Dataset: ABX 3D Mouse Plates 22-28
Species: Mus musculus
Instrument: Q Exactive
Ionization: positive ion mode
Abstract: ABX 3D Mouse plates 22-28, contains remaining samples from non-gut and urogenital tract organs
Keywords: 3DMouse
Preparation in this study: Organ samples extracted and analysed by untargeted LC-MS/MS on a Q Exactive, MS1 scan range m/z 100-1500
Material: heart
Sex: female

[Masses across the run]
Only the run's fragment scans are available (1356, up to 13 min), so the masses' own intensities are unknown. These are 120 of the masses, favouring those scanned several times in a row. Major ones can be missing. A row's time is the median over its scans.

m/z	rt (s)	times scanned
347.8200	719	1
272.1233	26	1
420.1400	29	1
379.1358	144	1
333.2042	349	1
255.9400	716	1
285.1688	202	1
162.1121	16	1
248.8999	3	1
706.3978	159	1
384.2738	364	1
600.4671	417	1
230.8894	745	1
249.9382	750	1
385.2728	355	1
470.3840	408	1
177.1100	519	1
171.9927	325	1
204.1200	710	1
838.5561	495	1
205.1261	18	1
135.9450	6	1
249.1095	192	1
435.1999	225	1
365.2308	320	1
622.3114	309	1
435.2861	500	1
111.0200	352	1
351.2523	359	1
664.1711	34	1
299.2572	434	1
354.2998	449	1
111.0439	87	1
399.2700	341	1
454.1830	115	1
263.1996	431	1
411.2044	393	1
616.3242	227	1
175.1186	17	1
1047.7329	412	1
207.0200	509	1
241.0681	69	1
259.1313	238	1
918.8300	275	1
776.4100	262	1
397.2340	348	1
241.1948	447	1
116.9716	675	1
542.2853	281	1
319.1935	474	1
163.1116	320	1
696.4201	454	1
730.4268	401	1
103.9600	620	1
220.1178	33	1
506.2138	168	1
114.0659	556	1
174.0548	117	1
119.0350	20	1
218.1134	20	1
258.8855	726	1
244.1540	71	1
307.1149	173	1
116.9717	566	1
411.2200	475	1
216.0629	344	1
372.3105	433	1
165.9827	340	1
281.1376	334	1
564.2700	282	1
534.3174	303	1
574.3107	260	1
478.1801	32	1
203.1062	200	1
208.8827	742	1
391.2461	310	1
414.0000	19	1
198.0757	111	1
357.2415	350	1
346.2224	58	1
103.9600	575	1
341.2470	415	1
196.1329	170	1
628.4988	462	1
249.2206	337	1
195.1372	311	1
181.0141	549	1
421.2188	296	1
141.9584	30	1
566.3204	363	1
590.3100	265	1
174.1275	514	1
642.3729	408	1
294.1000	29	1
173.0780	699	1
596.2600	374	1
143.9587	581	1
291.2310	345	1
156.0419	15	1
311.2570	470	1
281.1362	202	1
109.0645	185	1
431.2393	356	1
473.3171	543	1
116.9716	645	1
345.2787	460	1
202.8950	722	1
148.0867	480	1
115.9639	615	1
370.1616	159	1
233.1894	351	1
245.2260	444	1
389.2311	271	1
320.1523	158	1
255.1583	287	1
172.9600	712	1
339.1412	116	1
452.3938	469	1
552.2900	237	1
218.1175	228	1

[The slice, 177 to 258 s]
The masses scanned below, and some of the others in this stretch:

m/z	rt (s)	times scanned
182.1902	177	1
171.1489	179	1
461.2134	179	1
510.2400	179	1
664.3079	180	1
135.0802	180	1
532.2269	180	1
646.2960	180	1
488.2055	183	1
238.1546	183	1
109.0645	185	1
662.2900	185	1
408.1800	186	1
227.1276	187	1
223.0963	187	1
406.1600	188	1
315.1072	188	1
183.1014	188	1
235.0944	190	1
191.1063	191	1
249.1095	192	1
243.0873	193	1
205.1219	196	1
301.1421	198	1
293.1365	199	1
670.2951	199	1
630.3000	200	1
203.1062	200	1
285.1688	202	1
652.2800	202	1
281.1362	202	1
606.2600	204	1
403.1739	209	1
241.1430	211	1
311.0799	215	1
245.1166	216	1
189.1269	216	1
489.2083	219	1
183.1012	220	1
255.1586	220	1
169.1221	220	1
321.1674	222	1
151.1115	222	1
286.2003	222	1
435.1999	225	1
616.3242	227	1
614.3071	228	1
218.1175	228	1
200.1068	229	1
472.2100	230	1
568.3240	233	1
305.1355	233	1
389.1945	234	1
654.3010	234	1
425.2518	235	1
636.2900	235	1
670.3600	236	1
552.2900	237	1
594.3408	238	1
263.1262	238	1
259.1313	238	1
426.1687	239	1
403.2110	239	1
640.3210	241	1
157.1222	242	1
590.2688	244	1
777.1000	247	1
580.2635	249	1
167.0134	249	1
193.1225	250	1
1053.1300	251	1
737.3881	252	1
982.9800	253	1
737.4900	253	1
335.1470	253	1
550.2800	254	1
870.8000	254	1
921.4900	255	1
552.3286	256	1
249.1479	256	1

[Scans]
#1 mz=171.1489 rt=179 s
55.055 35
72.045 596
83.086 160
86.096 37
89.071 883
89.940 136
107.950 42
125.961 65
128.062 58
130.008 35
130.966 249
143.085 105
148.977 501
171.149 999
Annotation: [M+H]+ of C9H18N2O; best candidate, uncertain: 3-Cyclohexyl-1,1-dimethylurea, CN(C)C(=O)NC1CCCCC1. (p = 0.59).
Candidates for C9H18N2O [M+H]+, with the chance of each: 3-Cyclohexyl-1,1-dimethylurea, CN(C)C(=O)NC1CCCCC1 0.59; something else 0.41

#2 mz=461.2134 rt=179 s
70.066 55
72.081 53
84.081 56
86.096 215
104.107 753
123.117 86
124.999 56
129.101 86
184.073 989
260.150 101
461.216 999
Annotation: Small ions: 123.117 C9H15+, 104.107 C5H14NO+, 86.096 C5H12N+, 84.081 C5H10N+, 70.066 C4H8N+. Possible markers: 104.107 (choline). No formula scored well. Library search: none.

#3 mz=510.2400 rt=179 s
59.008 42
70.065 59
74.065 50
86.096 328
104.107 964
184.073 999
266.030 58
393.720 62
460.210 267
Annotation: Small ions: 104.107 C5H14NO+, 86.096 C5H12N+, 70.065 C4H8N+. Possible markers: 104.107 (choline). Tentative formulas, best first: C29H37NO5P+ 0.14. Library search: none.

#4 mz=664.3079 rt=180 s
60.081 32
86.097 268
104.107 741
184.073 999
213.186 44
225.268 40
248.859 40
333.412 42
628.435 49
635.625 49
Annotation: Small ions: 104.107 C5H14NO+, 86.097 C5H12N+. Possible markers: 104.107 (choline). Tentative formulas, best first: C35H47NNaO10+ 0.48. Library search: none.

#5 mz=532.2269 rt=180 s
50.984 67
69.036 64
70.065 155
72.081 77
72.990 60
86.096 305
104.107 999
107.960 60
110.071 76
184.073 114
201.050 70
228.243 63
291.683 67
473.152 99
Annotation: Small ions: 110.071 C5H8N3+, 104.107 C5H14NO+, 86.096 C5H12N+, 72.081 C4H10N+, 70.065 C4H8N+. Possible markers: 104.107 (choline), 70.065 (proline immonium). No formula scored well. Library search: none.

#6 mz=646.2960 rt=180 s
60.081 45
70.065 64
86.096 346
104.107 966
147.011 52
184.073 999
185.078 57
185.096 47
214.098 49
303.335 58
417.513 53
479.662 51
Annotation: Small ions: 104.107 C5H14NO+, 86.096 C5H12N+, 70.065 C4H8N+. Possible markers: 104.107 (choline). No formula scored well. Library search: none.

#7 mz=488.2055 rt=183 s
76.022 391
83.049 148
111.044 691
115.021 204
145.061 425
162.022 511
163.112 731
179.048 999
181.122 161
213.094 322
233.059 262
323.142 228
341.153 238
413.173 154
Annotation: Losses from the precursor: C2H5NO2 to 413.173. Ion formula probably C21H34N3O8S+. (p = 0.58)

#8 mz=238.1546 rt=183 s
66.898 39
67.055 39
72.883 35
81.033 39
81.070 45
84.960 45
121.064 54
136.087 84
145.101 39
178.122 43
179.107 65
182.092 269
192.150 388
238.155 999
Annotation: Losses from the precursor: CH2O2 to 192.150, C4H8 to 182.092. C12H20N3O2+; most likely C12H19N3O2 as [M+H]+. No structure assigned. (p = 0.82).
Candidates for C12H19N3O2 [M+H]+, with the chance of each: Cc1cc(C)nc(N(CC(=O)O)CC(C)C)n1 0.17; Cc1ncc(N(CC(=O)O)CC(C)C)nc1C 0.03; something else 0.80

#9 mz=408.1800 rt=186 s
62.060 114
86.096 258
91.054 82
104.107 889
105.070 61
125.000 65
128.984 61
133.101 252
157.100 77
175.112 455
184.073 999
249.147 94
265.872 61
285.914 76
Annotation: Small ions: 133.101 C10H13+, 104.107 C5H14NO+, 91.054 C7H7+, 86.096 C5H12N+, 62.060 C2H8NO+. Possible markers: 104.107 (choline). No formula scored well. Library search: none.

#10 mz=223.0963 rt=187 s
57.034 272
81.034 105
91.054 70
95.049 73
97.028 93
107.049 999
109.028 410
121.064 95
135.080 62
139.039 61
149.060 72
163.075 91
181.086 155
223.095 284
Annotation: Composition C12H15O4+; not identified further. (p = 1.00)

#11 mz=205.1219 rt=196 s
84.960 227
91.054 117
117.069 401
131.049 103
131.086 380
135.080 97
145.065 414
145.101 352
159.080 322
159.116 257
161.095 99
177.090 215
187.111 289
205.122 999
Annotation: Composition C13H17O2+; not identified further. (p = 1.00)

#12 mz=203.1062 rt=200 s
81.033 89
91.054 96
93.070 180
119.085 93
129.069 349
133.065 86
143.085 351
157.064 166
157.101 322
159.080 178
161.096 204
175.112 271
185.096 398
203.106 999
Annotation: Composition C13H15O2+; not identified further. (p = 1.00)

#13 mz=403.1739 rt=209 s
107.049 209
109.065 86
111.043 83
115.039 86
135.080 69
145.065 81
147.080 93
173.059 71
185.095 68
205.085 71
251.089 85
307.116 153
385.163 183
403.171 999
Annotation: Losses from the precursor: H2O to 385.163. Small ions: 135.080 C9H11O+, 115.039 C5H7O3+, 109.065 C7H9O+, 107.049 C7H7O+. No formula scored well. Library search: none.

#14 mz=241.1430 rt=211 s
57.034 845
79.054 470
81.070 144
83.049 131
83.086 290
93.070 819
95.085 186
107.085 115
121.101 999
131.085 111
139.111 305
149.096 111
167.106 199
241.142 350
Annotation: Composition C13H21O4+; not identified further. (p = 0.99)

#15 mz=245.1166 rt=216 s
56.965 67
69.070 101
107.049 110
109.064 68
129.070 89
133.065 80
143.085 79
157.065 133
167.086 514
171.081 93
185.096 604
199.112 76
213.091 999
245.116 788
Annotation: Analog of 2,6-Dimethoxy-4-methylphenol (COc1cc(C)cc(OC)c1O); mass difference +76.0313, +C6H4. That gives C15H16O3 ([M+H]+). The scaffold is a hypothesis.

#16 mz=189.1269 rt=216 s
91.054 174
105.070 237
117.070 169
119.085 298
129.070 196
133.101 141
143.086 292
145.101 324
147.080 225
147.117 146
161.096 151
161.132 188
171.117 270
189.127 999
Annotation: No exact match. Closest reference: Dihydrojasmonic Acid, CCCCCC1C(=O)CCC1CC(=O)O ([M+H-2H2O]+ 177.1274), shifted by +12.0000 (+C). That gives C13H17O+. The scaffold is a hypothesis.

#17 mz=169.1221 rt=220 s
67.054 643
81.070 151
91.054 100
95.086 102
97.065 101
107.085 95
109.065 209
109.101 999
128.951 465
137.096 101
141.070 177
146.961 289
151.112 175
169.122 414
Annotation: Composition C10H17O2+; not identified further. (p = 0.99)

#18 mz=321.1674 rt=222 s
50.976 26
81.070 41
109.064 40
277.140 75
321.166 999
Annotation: Ion formula probably C16H26NaO5+. This scan alone may not settle the call.

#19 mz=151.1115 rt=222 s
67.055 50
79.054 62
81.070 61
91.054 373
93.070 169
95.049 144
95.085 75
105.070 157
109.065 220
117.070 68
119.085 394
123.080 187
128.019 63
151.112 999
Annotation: Composition C10H15O+; not identified further. (p = 1.00)

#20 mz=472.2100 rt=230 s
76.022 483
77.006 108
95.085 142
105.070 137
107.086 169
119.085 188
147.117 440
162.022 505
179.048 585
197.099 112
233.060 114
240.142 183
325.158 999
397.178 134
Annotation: C21H34N3O7S+; most likely C21H33N3O7S as [M+H]+. No structure assigned. (p = 0.92) Likely class: Carboxylic acids and derivatives.

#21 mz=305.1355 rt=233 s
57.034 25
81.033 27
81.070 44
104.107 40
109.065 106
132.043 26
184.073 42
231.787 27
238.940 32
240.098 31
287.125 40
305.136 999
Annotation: Losses from the precursor: H2O to 287.125. Small ions: 109.065 C7H9O+, 104.107 C5H14NO+, 81.070 C6H9+, 81.033 C5H5O+, 57.034 C3H5O+. Possible markers: 104.107 (choline). No formula scored well. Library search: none.

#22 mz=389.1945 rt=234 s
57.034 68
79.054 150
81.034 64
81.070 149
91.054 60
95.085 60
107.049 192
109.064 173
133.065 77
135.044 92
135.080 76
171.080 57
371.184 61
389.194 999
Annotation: Composition C22H29O6+; not identified further. (p = 1.00)

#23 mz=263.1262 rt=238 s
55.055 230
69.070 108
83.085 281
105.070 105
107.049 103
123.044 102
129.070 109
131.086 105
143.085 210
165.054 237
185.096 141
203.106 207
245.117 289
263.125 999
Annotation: Losses from the precursor: H2O to 245.117, C2H4O2 to 203.106. Small ions: 131.086 C10H11+, 129.070 C10H9+, 83.085 C6H11+, 69.070 C5H9+, 55.055 C4H7+. Tentative formulas, best first: C15H19O4+ 0.89. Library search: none.

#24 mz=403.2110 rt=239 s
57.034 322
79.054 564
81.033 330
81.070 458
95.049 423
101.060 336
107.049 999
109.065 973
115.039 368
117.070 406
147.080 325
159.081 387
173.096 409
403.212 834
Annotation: C23H31O6+; most likely C23H30O6 as [M+H]+. No structure assigned. (p = 0.84).
Candidates for C23H30O6 [M+H]+, with the chance of each: Fenprostalene, COC(=O)CCC=C=CCC1C(O)CC(O)C1C=CC(O)COc1ccccc1 0.40; COC(=O)CCCC(O)C(O)C=CC=CC=CC=CC(O)COc1ccccc1 0.06; something else 0.54

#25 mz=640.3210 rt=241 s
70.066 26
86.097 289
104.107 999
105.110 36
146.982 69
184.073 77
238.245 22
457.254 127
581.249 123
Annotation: Losses from the precursor: C3H9N to 581.249. Tentatively the lipid PC 22:4;O2 (C30H52NO10P, [M+Na]+). This scan alone may not settle the call. (p = 0.69)

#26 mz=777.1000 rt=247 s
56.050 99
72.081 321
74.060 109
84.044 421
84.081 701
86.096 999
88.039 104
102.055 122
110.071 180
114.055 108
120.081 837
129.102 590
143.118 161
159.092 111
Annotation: Small ions: 129.102 C6H13N2O+, 120.081 C8H10N+, 86.096 C5H12N+, 84.081 C5H10N+, 84.044 C4H6NO+. Possible markers: 120.081 (phenylalanine immonium), 86.096 (leucine or isoleucine immonium), 84.081 (lysine or pipecolate immonium). No formula scored well. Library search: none.

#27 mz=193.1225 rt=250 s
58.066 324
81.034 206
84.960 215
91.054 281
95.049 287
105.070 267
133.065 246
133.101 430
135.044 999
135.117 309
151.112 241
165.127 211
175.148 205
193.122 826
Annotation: Losses from the precursor: CO to 165.127, C2H2O to 151.112, C2H4O2 to 133.101. [M+H-H2O]+ of C12H18O3; a weak lead is Jasmonic acid, CCC=CCC1C(=O)CCC1CC(=O)O or something close to it. (p = 0.64).
Candidates for C12H18O3 [M+H-H2O]+, with the chance of each: Jasmonic acid, CCC=CCC1C(=O)CCC1CC(=O)O 0.27; something else 0.73

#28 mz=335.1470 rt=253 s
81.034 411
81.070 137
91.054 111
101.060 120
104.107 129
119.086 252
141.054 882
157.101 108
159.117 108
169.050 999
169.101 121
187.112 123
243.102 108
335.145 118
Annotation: Small ions: 169.050 C8H9O4+, 141.054 C7H9O3+, 119.086 C9H11+, 81.070 C6H9+, 81.034 C5H5O+. No formula scored well. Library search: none.

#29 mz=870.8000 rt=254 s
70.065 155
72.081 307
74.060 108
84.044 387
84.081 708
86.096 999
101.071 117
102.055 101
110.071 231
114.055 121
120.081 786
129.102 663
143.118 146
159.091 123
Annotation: Small ions: 129.102 C6H13N2O+, 120.081 C8H10N+, 86.096 C5H12N+, 84.081 C5H10N+, 84.044 C4H6NO+. Possible markers: 120.081 (phenylalanine immonium), 86.096 (leucine or isoleucine immonium), 84.081 (lysine or pipecolate immonium). No formula scored well. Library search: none.

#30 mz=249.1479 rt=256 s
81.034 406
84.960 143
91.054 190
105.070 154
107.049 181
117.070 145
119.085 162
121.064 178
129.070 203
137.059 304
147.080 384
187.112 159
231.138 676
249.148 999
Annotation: C15H21O3+; most likely C15H20O3 as [M+H]+. No structure assigned. (p = 0.82)

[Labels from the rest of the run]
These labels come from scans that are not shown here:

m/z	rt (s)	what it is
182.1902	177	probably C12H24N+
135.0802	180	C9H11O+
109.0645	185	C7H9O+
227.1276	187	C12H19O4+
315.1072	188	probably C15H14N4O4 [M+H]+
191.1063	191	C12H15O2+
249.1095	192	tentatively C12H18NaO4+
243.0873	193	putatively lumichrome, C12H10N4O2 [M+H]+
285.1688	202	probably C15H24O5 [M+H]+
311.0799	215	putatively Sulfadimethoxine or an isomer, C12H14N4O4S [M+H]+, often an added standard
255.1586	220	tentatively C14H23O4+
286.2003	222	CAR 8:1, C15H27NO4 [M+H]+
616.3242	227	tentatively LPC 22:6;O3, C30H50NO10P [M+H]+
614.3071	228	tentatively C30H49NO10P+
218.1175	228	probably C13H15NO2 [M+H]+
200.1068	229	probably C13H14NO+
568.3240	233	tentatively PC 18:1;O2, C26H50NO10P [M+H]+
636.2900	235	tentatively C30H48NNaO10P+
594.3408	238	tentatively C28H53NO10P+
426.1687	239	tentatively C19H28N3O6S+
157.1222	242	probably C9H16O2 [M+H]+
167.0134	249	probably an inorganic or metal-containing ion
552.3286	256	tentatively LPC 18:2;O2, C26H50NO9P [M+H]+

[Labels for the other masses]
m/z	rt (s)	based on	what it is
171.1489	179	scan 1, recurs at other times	tentatively 3-Cyclohexyl-1,1-dimethylurea, C9H18N2O [M+H]+ (perhaps background, or a peak's tail)
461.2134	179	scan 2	not assigned
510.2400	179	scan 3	not assigned
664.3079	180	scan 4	not assigned
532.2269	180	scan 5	not assigned
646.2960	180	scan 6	not assigned
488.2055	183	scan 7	tentatively C21H34N3O8S+
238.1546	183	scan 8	probably C12H19N3O2 [M+H]+
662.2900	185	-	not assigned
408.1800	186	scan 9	not assigned
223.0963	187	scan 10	C12H15O4+
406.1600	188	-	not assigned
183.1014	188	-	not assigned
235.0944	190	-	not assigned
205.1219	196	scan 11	C13H17O2+
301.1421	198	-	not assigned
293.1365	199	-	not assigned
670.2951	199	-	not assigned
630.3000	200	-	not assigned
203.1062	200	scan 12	C13H15O2+
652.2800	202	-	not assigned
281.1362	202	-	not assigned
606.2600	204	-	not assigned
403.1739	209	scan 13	not assigned
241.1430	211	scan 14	C13H21O4+
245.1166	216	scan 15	probably C15H16O3 [M+H]+
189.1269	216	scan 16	C13H17O+
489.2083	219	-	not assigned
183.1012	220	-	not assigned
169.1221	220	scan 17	C10H17O2+
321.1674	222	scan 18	tentatively C16H26NaO5+
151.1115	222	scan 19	C10H15O+
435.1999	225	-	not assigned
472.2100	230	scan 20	probably C21H33N3O7S [M+H]+
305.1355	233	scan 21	not assigned
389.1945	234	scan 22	C22H29O6+
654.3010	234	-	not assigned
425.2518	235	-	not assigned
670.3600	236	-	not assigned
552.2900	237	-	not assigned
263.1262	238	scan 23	not assigned
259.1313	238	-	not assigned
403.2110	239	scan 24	probably C23H30O6 [M+H]+
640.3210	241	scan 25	tentatively PC 22:4;O2, C30H52NO10P [M+Na]+
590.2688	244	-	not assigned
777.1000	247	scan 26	not assigned
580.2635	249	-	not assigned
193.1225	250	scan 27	tentatively Jasmonic acid or an isomer, C12H18O3 [M+H-H2O]+
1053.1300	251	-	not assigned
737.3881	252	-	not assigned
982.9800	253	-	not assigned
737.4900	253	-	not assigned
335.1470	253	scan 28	not assigned
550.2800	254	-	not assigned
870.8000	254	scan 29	not assigned
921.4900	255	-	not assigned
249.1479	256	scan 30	probably C15H20O3 [M+H]+